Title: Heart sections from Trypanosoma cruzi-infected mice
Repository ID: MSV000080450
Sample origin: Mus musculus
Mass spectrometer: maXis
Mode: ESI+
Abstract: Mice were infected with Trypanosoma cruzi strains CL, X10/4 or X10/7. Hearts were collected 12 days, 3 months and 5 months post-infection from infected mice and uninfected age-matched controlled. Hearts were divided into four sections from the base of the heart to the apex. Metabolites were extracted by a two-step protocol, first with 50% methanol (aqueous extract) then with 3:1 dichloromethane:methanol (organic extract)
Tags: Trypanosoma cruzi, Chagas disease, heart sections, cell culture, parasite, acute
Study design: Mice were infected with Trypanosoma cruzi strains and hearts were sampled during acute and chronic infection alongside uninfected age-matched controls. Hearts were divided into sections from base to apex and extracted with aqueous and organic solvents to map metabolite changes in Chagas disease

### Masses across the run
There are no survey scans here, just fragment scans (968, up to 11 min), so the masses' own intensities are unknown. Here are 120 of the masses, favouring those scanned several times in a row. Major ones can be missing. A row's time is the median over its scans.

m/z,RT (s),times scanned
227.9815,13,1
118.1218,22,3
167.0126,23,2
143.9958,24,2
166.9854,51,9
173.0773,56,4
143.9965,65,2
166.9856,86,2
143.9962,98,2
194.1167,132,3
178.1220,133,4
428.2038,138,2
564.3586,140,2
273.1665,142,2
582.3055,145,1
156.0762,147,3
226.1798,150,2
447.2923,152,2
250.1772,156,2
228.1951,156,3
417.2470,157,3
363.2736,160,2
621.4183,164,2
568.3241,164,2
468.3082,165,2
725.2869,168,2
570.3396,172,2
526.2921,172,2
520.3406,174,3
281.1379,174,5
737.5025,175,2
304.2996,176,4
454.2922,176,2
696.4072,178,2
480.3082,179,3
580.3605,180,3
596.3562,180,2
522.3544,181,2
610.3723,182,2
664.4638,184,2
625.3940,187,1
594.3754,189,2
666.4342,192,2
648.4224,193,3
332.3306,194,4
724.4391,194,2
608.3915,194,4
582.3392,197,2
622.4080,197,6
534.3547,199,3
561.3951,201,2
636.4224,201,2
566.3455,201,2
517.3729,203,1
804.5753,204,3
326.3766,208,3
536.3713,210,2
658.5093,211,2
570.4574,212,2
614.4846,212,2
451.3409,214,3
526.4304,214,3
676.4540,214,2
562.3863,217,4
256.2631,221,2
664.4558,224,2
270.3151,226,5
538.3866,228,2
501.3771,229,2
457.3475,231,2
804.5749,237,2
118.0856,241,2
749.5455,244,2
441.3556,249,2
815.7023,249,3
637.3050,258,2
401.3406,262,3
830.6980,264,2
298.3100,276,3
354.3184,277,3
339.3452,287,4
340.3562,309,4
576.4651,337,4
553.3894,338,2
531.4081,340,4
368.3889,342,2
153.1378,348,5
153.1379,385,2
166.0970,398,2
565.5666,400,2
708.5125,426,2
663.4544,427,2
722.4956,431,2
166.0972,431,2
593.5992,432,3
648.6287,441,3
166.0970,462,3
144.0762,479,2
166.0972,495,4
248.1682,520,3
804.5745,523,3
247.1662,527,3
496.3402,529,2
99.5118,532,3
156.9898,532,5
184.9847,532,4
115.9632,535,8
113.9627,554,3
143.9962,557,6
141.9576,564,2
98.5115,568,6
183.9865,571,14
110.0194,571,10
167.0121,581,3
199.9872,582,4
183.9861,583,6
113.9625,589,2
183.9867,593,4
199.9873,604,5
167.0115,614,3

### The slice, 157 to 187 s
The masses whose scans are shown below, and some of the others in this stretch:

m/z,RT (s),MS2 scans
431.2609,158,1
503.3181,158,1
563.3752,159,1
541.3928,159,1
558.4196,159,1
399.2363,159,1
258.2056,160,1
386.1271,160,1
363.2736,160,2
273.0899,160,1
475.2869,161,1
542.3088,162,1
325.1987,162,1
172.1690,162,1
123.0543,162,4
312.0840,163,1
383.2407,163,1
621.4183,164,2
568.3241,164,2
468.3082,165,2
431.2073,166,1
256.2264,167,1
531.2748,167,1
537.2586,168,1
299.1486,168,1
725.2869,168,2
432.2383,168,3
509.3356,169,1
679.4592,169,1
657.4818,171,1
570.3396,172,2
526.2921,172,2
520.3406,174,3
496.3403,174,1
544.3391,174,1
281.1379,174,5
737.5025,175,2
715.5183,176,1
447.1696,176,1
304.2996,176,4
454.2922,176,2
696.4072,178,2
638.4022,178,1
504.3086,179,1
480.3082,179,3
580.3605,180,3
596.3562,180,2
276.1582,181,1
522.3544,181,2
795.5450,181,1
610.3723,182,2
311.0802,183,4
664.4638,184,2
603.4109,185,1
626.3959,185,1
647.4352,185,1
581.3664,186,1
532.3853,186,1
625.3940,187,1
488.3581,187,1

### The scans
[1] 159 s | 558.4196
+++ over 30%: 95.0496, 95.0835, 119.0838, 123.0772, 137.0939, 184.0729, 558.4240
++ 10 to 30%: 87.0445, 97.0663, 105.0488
Fragments with one fitting formula: 87.0445 C4H7O2+. No formula scored well. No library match.

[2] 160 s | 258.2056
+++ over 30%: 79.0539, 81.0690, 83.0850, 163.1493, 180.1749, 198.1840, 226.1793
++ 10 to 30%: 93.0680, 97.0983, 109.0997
C14H28NO3+; most likely C14H27NO3 as [M+H]+. No structure assigned. Class: Fatty Acyls.
Ranked candidates for C14H27NO3 [M+H]+:
9% COC(=O)CCCCCCCCCCCC(N)=O (in silico)
3% 14-amino-14-oxotetradecanoic acid, NC(=O)CCCCCCCCCCCCC(=O)O (in silico)
88% other
Annotated peaks:
79.0539 C6H7+
81.0690 C6H9+ (loss of C8H19NO3)
83.0850 C6H11+ (loss of C8H17NO3)
93.0680 C7H9+
109.0997 C8H13+ (loss of C6H15NO3)
180.1749 C12H22N+ (loss of C2H6O3)
198.1840 C12H24NO+ (loss of C2H4O2)
226.1793 C13H24NO2+ (loss of CH4O)

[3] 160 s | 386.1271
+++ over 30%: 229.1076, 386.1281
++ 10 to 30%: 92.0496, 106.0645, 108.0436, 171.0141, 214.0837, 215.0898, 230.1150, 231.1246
C18H20N5O3S+; most likely C18H19N5O3S as [M+H]+. No structure assigned.
Ranked candidates for C18H19N5O3S [M+H]+:
10% COc1cc(NS(=O)(=O)c2ccc(N)cc2)nc(N(C)c2ccccc2)n1 (in silico)
90% other
Annotated peaks:
92.0496 C6H6N+
106.0645 C7H8N+
108.0436 C6H6NO+
229.1076 C12H13N4O+ (loss of C6H7NO2S)
386.1281 C18H20N5O3S+ (precursor)

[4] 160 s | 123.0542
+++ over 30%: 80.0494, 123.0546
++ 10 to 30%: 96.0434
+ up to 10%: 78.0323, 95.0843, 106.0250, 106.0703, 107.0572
Likely Nicotinamide, NC(=O)c1cccnc1 (C6H6N2O, [M+H]+). Class: Pyridines and derivatives.
Ranked candidates for C6H6N2O [M+H]+:
88% Nicotinamide, NC(=O)c1cccnc1
12% other
Annotated peaks:
78.0323 C5H4N+ (loss of CH3NO)
80.0494 C5H6N+ (loss of HNCO)
96.0434 C5H6NO+ (loss of HCN)
123.0546 C6H7N2O+ (precursor)

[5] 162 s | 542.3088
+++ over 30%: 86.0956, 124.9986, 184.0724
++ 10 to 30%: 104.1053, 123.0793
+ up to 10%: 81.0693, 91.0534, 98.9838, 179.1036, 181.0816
Fragments with one fitting formula: 104.1053 C5H14NO+, 86.0956 C5H12N+. No formula scored well. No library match.

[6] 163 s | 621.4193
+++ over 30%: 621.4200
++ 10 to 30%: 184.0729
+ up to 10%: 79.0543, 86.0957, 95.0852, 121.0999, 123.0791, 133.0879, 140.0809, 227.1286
Fragments with one fitting formula: 95.0852 C7H11+, 86.0957 C5H12N+, 79.0543 C6H7+. No formula scored well. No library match.

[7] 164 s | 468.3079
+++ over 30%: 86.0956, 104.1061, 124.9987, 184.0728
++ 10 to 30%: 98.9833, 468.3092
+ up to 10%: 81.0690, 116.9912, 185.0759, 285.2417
LPC 14:0, C22H46NO7P, [M+H]+; lysophosphatidylcholine by its class-specific fragments.
Annotated peaks:
81.0690 C6H9+
86.0956 C5H12N+
98.9833 H4O4P+
104.1061 C5H14NO+
124.9987 C2H6O4P+
184.0728 C5H15NO4P+
285.2417 C17H33O3+ (loss of C5H14NO4P)
468.3092 C22H47NO7P+ (precursor)

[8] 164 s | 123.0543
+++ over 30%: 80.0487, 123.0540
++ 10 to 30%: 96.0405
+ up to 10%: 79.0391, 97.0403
C6H7N2O+; most likely C6H6N2O as [M+H]+. No structure assigned. Class: Pyridines and derivatives.
Ranked candidates for C6H6N2O [M+H]+:
26% Nicotinamide, NC(=O)c1cccnc1
26% Isonicotinamide, NC(=O)c1ccncc1
48% other
Annotated peaks:
80.0487 C5H6N+ (loss of HNCO)
97.0403 C4H5N2O+ (loss of C2H2)
123.0540 C6H7N2O+ (precursor)

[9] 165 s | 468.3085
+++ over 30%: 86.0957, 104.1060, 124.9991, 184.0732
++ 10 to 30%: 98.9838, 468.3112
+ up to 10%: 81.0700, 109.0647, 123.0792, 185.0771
LPC 14:0, C22H46NO7P, [M+H]+; lysophosphatidylcholine by its class-specific fragments. The spectrum gives chain length, not branching or attachment site.
Annotated peaks:
81.0700 C6H9+
86.0957 C5H12N+
98.9838 H4O4P+
104.1060 C5H14NO+
123.0792 C8H11O+
124.9991 C2H6O4P+
468.3112 C22H47NO7P+ (precursor)

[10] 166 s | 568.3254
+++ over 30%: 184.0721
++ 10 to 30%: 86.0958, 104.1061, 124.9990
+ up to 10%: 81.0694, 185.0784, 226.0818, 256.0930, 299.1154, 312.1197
A weak lead: PC 18:1;O2, C26H50NO10P, [M+H]+.
Annotated peaks:
81.0694 C6H9+
86.0958 C5H12N+
104.1061 C5H14NO+
124.9990 C2H6O4P+
184.0721 C5H15NO4P+

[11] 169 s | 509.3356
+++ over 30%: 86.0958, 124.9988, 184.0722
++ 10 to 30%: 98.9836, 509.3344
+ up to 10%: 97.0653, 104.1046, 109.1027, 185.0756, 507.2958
Ion formula C24H50N2O7P+; adduct and structure open.
Ranked candidates for C24H49N2O7P [M+H]+:
14% CCCCCCCCCCCCCCCC(=O)NC(COP(=O)([O-])OCC[N+](C)(C)C)C(=O)O
86% other
Annotated peaks:
86.0958 C5H12N+
97.0653 C6H9O+
98.9836 H4O4P+
184.0722 C5H15NO4P+
509.3344 C24H50N2O7P+ (precursor)

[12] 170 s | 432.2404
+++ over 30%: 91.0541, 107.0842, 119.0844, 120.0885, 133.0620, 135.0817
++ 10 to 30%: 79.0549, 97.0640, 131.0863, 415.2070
Ion formula C24H34NO6+; adduct and structure open. A better scan would help confirm this.
Annotated peaks:
79.0549 C6H7+
91.0541 C7H7+
97.0640 C6H9O+
107.0842 C8H11+
119.0844 C9H11+
131.0863 C10H11+
415.2070 C24H31O6+ (loss of NH3)

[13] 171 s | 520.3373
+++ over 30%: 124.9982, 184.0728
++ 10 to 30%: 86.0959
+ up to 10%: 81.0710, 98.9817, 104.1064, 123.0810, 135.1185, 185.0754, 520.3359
Level 3: LPC 18:2 | C26H50NO7P | [M+H]+. Double-bond position and branching are not determined.
Annotated peaks:
86.0959 C5H12N+
104.1064 C5H14NO+
124.9982 C2H6O4P+
184.0728 C5H15NO4P+
520.3359 C26H51NO7P+ (precursor)

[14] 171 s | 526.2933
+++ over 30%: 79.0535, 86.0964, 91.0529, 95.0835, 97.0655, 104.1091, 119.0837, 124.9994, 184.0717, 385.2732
Ion formula probably C27H45NO7P+. Class: Glycerophospholipids.
Annotated peaks:
79.0535 C6H7+
86.0964 C5H12N+
91.0529 C7H7+
95.0835 C7H11+
97.0655 C6H9O+
119.0837 C9H11+
124.9994 C2H6O4P+
184.0717 C5H15NO4P+
385.2732 C25H37O3+ (loss of C2H8NO4P)

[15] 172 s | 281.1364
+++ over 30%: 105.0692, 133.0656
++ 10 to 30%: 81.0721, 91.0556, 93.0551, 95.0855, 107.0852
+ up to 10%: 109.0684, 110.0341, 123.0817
Ion formula probably C15H21O5+.
Annotated peaks:
93.0551 C3H9O3+ (loss of C12H12O2)
95.0855 C7H11+ (loss of C8H10O5)
105.0692 C8H9+ (loss of C7H12O5)
107.0852 C8H11+ (loss of C7H10O5)
133.0656 C9H9O+ (loss of C6H12O4)

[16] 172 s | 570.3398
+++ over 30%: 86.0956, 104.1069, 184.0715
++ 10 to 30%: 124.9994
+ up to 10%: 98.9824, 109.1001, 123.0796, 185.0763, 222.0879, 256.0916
Fragments with one fitting formula: 104.1069 C5H14NO+, 86.0956 C5H12N+. Possible markers: 104.1069 (choline). Ranked ion formulas (unconfirmed): C31H49NNaO7+ 0.11. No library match.

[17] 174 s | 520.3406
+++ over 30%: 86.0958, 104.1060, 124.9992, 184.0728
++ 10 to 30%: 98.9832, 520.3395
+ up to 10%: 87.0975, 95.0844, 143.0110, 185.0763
Fragments are those of a lysophosphatidylcholine. Mass fits LPC 18:2, C26H50NO7P, as [M+H]+.
Annotated peaks:
86.0958 C5H12N+
95.0844 C7H11+
98.9832 H4O4P+
104.1060 C5H14NO+
124.9992 C2H6O4P+
184.0728 C5H15NO4P+
520.3395 C26H51NO7P+ (precursor)

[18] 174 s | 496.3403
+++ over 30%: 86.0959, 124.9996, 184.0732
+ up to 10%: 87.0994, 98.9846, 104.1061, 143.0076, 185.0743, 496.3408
lysophosphatidylcholine; LPC 16:0; C24H50NO7P; [M+H]+.
Annotated peaks:
86.0959 C5H12N+
98.9846 H4O4P+
104.1061 C5H14NO+
124.9996 C2H6O4P+
496.3408 C24H51NO7P+ (precursor)

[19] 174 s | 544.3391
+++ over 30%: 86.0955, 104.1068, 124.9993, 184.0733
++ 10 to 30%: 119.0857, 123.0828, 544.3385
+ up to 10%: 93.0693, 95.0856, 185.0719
Fragments are those of a lysophosphatidylcholine. Mass fits LPC 20:4, C28H50NO7P, as [M+H]+. Double-bond position and branching are not determined.
Annotated peaks:
86.0955 C5H12N+
93.0693 C7H9+
95.0856 C7H11+
104.1068 C5H14NO+
119.0857 C9H11+
124.9993 C2H6O4P+
544.3385 C28H51NO7P+ (precursor)

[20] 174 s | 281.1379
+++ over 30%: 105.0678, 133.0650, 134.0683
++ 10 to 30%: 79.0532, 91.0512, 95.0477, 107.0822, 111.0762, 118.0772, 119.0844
Ion formula C15H21O5+; adduct and structure open.
Annotated peaks:
79.0532 C6H7+
95.0477 C6H7O+ (loss of C9H14O4)
105.0678 C8H9+ (loss of C7H12O5)
119.0844 C9H11+ (loss of C6H10O5)
133.0650 C9H9O+ (loss of C6H12O4)

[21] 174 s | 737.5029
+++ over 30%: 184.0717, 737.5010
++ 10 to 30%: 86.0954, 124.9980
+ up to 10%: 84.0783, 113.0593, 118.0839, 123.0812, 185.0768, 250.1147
Fragments with one fitting formula: 123.0812 C8H11O+, 86.0954 C5H12N+. No formula scored well. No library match.

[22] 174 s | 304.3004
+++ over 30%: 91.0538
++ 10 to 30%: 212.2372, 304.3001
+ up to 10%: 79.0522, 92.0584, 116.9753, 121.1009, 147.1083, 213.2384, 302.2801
Likely Benzododecinium, CCCCCCCCCCCC[N+](C)(C)Cc1ccccc1 or a close isomer (C21H38N, [M]+). Class: Benzene and substituted derivatives. A better scan would help confirm this.
Annotated peaks:
91.0538 C7H7+
212.2372 C14H30N+ (loss of C7H8)
304.3001 C21H38N+ (precursor)

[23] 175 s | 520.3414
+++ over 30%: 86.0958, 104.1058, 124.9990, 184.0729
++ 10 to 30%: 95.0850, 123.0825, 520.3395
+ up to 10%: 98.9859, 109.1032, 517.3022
Fragments are those of a lysophosphatidylcholine. Mass fits LPC 18:2, C26H50NO7P, as [M+H]+. Double-bond position and branching are not determined.
Annotated peaks:
86.0958 C5H12N+
95.0850 C7H11+
104.1058 C5H14NO+
124.9990 C2H6O4P+
184.0729 C5H15NO4P+
520.3395 C26H51NO7P+ (precursor)

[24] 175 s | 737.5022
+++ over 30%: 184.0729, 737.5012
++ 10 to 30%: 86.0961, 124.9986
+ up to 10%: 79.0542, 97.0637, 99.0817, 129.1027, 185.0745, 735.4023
Fragments with one fitting formula: 86.0961 C5H12N+, 79.0542 C6H7+. No formula scored well. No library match.

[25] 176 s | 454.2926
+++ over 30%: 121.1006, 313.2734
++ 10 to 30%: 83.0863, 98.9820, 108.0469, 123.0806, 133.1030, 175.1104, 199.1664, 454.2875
Fragments are those of a lysophosphatidylethanolamine. Mass fits LPE 16:0, C21H44NO7P, as [M+H]+.
Annotated peaks:
83.0863 C6H11+
98.9820 H4O4P+
121.1006 C9H13+
123.0806 C8H11O+
175.1104 C12H15O+
199.1664 C12H23O2+
313.2734 C19H37O3+ (loss of C2H8NO4P)
454.2875 C21H45NO7P+ (precursor)

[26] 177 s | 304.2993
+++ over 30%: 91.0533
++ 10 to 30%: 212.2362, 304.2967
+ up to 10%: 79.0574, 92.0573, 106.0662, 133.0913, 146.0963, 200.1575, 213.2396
Likely Benzododecinium, CCCCCCCCCCCC[N+](C)(C)Cc1ccccc1 or a close isomer (C21H38N, [M]+). Class: Benzene and substituted derivatives. A better scan would help confirm this.
Annotated peaks:
91.0533 C7H7+
212.2362 C14H30N+ (loss of C7H8)
304.2967 C21H38N+ (precursor)

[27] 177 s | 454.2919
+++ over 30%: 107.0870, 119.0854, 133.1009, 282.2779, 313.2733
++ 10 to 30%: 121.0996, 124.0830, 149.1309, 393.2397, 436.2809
Fragments are those of a lysophosphatidylethanolamine. Mass fits LPE 16:0, C21H44NO7P, as [M+H]+.
Annotated peaks:
119.0854 C9H11+
121.0996 C9H13+
133.1009 C10H13+
149.1309 C11H17+
282.2779 C18H36NO+ (loss of C3H9O6P)
313.2733 C19H37O3+ (loss of C2H8NO4P)
393.2397 C19H38O6P+ (loss of C2H7NO)
436.2809 C21H43NO6P+ (loss of H2O)

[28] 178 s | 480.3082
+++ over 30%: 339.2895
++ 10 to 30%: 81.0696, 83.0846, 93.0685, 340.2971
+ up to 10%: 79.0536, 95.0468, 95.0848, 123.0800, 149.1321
lysophosphatidylethanolamine; LPE 18:1; C23H46NO7P; [M+H]+.
Annotated peaks:
79.0536 C6H7+
81.0696 C6H9+
83.0846 C6H11+
93.0685 C7H9+
95.0848 C7H11+
123.0800 C8H11O+
149.1321 C11H17+
339.2895 C21H39O3+ (loss of C2H8NO4P)

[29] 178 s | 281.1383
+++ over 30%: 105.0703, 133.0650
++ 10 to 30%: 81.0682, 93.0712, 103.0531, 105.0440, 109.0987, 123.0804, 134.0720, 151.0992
C15H21O5+; most likely C15H20O5 as [M+H]+. No structure assigned.
Annotated peaks:
81.0682 C6H9+
103.0531 C8H7+ (loss of C7H14O5)
105.0703 C8H9+ (loss of C7H12O5)
123.0804 C8H11O+ (loss of C7H10O4)
133.0650 C9H9O+ (loss of C6H12O4)

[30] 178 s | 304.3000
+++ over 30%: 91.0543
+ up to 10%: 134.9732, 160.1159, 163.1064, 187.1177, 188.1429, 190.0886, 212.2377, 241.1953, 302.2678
Ion formula probably C21H38N+. Class: Benzene and substituted derivatives.
Annotated peaks:
91.0543 C7H7+
212.2377 C14H30N+ (loss of C7H8)

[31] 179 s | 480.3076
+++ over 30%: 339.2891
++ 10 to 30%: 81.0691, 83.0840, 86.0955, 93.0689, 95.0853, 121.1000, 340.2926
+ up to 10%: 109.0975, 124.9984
Ion formula C23H47NO7P+; adduct and structure open. Class: Glycerophospholipids.
Annotated peaks:
81.0691 C6H9+
83.0840 C6H11+
86.0955 C5H12N+
93.0689 C7H9+
95.0853 C7H11+
121.1000 C9H13+
124.9984 C2H6O4P+
339.2891 C21H39O3+ (loss of C2H8NO4P)

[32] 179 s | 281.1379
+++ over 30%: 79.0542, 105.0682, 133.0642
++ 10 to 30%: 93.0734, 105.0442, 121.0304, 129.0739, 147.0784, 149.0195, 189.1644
Fragments with one fitting formula: 79.0542 C6H7+. No formula scored well. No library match.

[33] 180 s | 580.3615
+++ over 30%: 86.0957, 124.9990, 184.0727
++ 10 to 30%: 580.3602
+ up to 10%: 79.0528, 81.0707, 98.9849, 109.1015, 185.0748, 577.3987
C28H55NO9P+; most likely C28H54NO9P as [M+H]+. No structure assigned. Class: Glycerophospholipids.
Annotated peaks:
86.0957 C5H12N+
98.9849 H4O4P+
124.9990 C2H6O4P+
184.0727 C5H15NO4P+
580.3602 C28H55NO9P+ (precursor)

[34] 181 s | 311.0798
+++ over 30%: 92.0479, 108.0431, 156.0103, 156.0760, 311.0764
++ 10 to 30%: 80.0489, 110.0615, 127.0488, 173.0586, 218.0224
Tentative: Sulfadimethoxine (C12H14N4O4S, [M+H]+), COc1cc(NS(=O)(=O)c2ccc(N)cc2)nc(OC)n1, or a close isomer. Class: Benzene and substituted derivatives.
Annotated peaks:
80.0489 C5H6N+
92.0479 C6H6N+
108.0431 C6H6NO+
127.0488 C5H7N2O2+ (loss of C7H8N2O2S)
156.0103 C6H6NO2S+ (loss of C6H9N3O2)
156.0760 C6H10N3O2+ (loss of C6H5NO2S)
218.0224 C6H8N3O4S+ (loss of C6H7N)
311.0764 C12H15N4O4S+ (precursor)

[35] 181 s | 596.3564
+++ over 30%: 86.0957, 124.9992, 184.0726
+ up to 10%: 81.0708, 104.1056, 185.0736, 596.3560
Likely the lipid PC 20:1;O2 (C28H54NO10P, [M+H]+).
Annotated peaks:
86.0957 C5H12N+
124.9992 C2H6O4P+
184.0726 C5H15NO4P+
596.3560 C28H55NO10P+ (precursor)

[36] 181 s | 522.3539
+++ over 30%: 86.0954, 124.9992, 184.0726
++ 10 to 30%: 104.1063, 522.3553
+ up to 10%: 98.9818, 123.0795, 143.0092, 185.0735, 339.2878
[M+H]+ of LPC 18:1, C26H52NO7P (rule-based lipid annotation).
Annotated peaks:
86.0954 C5H12N+
104.1063 C5H14NO+
124.9992 C2H6O4P+
184.0726 C5H15NO4P+
522.3553 C26H53NO7P+ (precursor)

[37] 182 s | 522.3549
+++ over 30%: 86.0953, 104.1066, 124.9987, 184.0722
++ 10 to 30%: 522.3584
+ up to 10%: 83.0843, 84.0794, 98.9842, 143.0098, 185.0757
Level 3: LPC 18:1 | C26H52NO7P | [M+H]+.
Annotated peaks:
86.0953 C5H12N+
98.9842 H4O4P+
104.1066 C5H14NO+
124.9987 C2H6O4P+
143.0098 C2H8O5P+
184.0722 C5H15NO4P+
522.3584 C26H53NO7P+ (precursor)

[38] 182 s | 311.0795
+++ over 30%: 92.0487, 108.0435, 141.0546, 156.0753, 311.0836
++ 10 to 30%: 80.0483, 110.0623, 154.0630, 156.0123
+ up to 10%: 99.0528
Tentative: Sulfadimethoxine (C12H14N4O4S, [M+H]+), COc1cc(NS(=O)(=O)c2ccc(N)cc2)nc(OC)n1, or a close isomer. Class: Benzenoids > Benzene and substituted derivatives.
Annotated peaks:
80.0483 C5H6N+
92.0487 C6H6N+
108.0435 C6H6NO+
141.0546 C7H9O3+ (loss of C5H6N4OS)
156.0753 C6H10N3O2+ (loss of C6H5NO2S)

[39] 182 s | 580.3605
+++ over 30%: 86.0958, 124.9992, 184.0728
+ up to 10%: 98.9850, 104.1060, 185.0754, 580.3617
C28H55NO9P+; most likely C28H54NO9P as [M+H]+. No structure assigned. Class: Glycerophospholipids.
Annotated peaks:
86.0958 C5H12N+
104.1060 C5H14NO+
124.9992 C2H6O4P+
184.0728 C5H15NO4P+
580.3617 C28H55NO9P+ (precursor)

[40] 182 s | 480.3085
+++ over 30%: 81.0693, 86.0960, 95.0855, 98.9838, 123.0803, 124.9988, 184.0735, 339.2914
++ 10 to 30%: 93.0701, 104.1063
Ion formula C23H47NO7P+; adduct and structure open. Class: Glycerophospholipids.
Annotated peaks:
81.0693 C6H9+
86.0960 C5H12N+
93.0701 C7H9+
95.0855 C7H11+
98.9838 H4O4P+
104.1063 C5H14NO+
123.0803 C8H11O+
124.9988 C2H6O4P+

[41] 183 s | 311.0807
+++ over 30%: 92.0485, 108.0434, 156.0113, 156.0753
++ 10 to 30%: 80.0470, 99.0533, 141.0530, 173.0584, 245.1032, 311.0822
C12H14N4O4S, [M+H]+: Sulfadimethoxine or an isomer (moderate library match). COc1cc(NS(=O)(=O)c2ccc(N)cc2)nc(OC)n1. Compound class: Benzene and substituted derivatives.
Annotated peaks:
92.0485 C6H6N+
99.0533 C4H7N2O+
108.0434 C6H6NO+
141.0530 C7H9O3+ (loss of C5H6N4OS)
156.0113 C6H6NO2S+ (loss of C6H9N3O2)
156.0753 C6H10N3O2+ (loss of C6H5NO2S)
245.1032 C12H13N4O2+ (loss of H2O2S)
311.0822 C12H15N4O4S+ (precursor)

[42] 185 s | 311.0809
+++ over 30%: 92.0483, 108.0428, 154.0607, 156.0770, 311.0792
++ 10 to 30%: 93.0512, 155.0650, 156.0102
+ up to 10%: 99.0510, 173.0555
C12H14N4O4S, [M+H]+: Sulfadimethoxine or an isomer (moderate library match). COc1cc(NS(=O)(=O)c2ccc(N)cc2)nc(OC)n1. Class: Benzenoids > Benzene and substituted derivatives.
Annotated peaks:
92.0483 C6H6N+
154.0607 C6H8N3O2+ (loss of C6H7NO2S)
156.0102 C6H6NO2S+ (loss of C6H9N3O2)
156.0770 C6H10N3O2+ (loss of C6H5NO2S)
173.0555 C6H9N2O4+ (loss of C6H6N2S)
311.0792 C12H15N4O4S+ (precursor)

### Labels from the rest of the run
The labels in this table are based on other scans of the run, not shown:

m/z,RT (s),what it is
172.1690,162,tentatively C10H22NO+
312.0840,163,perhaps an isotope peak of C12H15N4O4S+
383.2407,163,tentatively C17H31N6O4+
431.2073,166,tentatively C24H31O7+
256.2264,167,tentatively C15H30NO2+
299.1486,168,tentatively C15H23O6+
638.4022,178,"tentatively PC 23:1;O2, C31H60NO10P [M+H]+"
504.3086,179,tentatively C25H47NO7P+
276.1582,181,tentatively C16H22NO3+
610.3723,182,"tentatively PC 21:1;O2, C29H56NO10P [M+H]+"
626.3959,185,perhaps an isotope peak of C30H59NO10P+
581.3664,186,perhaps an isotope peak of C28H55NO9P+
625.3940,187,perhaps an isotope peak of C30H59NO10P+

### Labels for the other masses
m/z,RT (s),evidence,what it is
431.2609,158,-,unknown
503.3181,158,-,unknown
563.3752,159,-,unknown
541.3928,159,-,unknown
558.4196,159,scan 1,unknown
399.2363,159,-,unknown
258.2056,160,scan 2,probably C14H27NO3 [M+H]+
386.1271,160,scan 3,probably C18H19N5O3S [M+H]+
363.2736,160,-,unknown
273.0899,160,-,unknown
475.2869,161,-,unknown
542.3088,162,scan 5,unknown
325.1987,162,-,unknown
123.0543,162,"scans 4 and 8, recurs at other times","likely Nicotinamide, C6H6N2O [M+H]+ (perhaps background, or a peak's tail)"
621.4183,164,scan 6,unknown
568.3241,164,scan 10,"tentatively PC 18:1;O2, C26H50NO10P [M+H]+"
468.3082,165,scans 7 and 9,"LPC 14:0, C22H46NO7P [M+H]+"
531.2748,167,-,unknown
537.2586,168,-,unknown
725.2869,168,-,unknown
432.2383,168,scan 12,probably C24H34NO6+
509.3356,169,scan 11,C24H50N2O7P+
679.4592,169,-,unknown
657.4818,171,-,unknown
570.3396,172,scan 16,unknown
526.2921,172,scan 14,tentatively C27H45NO7P+
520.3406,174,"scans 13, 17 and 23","LPC 18:2, C26H50NO7P [M+H]+"
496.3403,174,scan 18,"LPC 16:0, C24H50NO7P [M+H]+"
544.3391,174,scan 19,"LPC 20:4, C28H50NO7P [M+H]+"
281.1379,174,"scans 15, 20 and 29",probably C15H20O5 [M+H]+
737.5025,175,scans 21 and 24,unknown
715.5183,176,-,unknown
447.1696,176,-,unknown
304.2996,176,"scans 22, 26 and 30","likely Benzododecinium or an isomer, C21H38N [M]+, usually a lab contaminant"
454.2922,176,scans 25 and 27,"LPE 16:0, C21H44NO7P [M+H]+"
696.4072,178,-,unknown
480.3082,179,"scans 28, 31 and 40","LPE 18:1, C23H46NO7P [M+H]+"
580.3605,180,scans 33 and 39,probably C28H54NO9P [M+H]+
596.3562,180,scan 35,"likely PC 20:1;O2, C28H54NO10P [M+H]+"
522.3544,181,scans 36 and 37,"LPC 18:1, C26H52NO7P [M+H]+"
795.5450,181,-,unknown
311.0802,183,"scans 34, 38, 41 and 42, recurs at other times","tentatively Sulfadimethoxine or an isomer, C12H14N4O4S [M+H]+, often an added standard (perhaps background, or a peak's tail)"
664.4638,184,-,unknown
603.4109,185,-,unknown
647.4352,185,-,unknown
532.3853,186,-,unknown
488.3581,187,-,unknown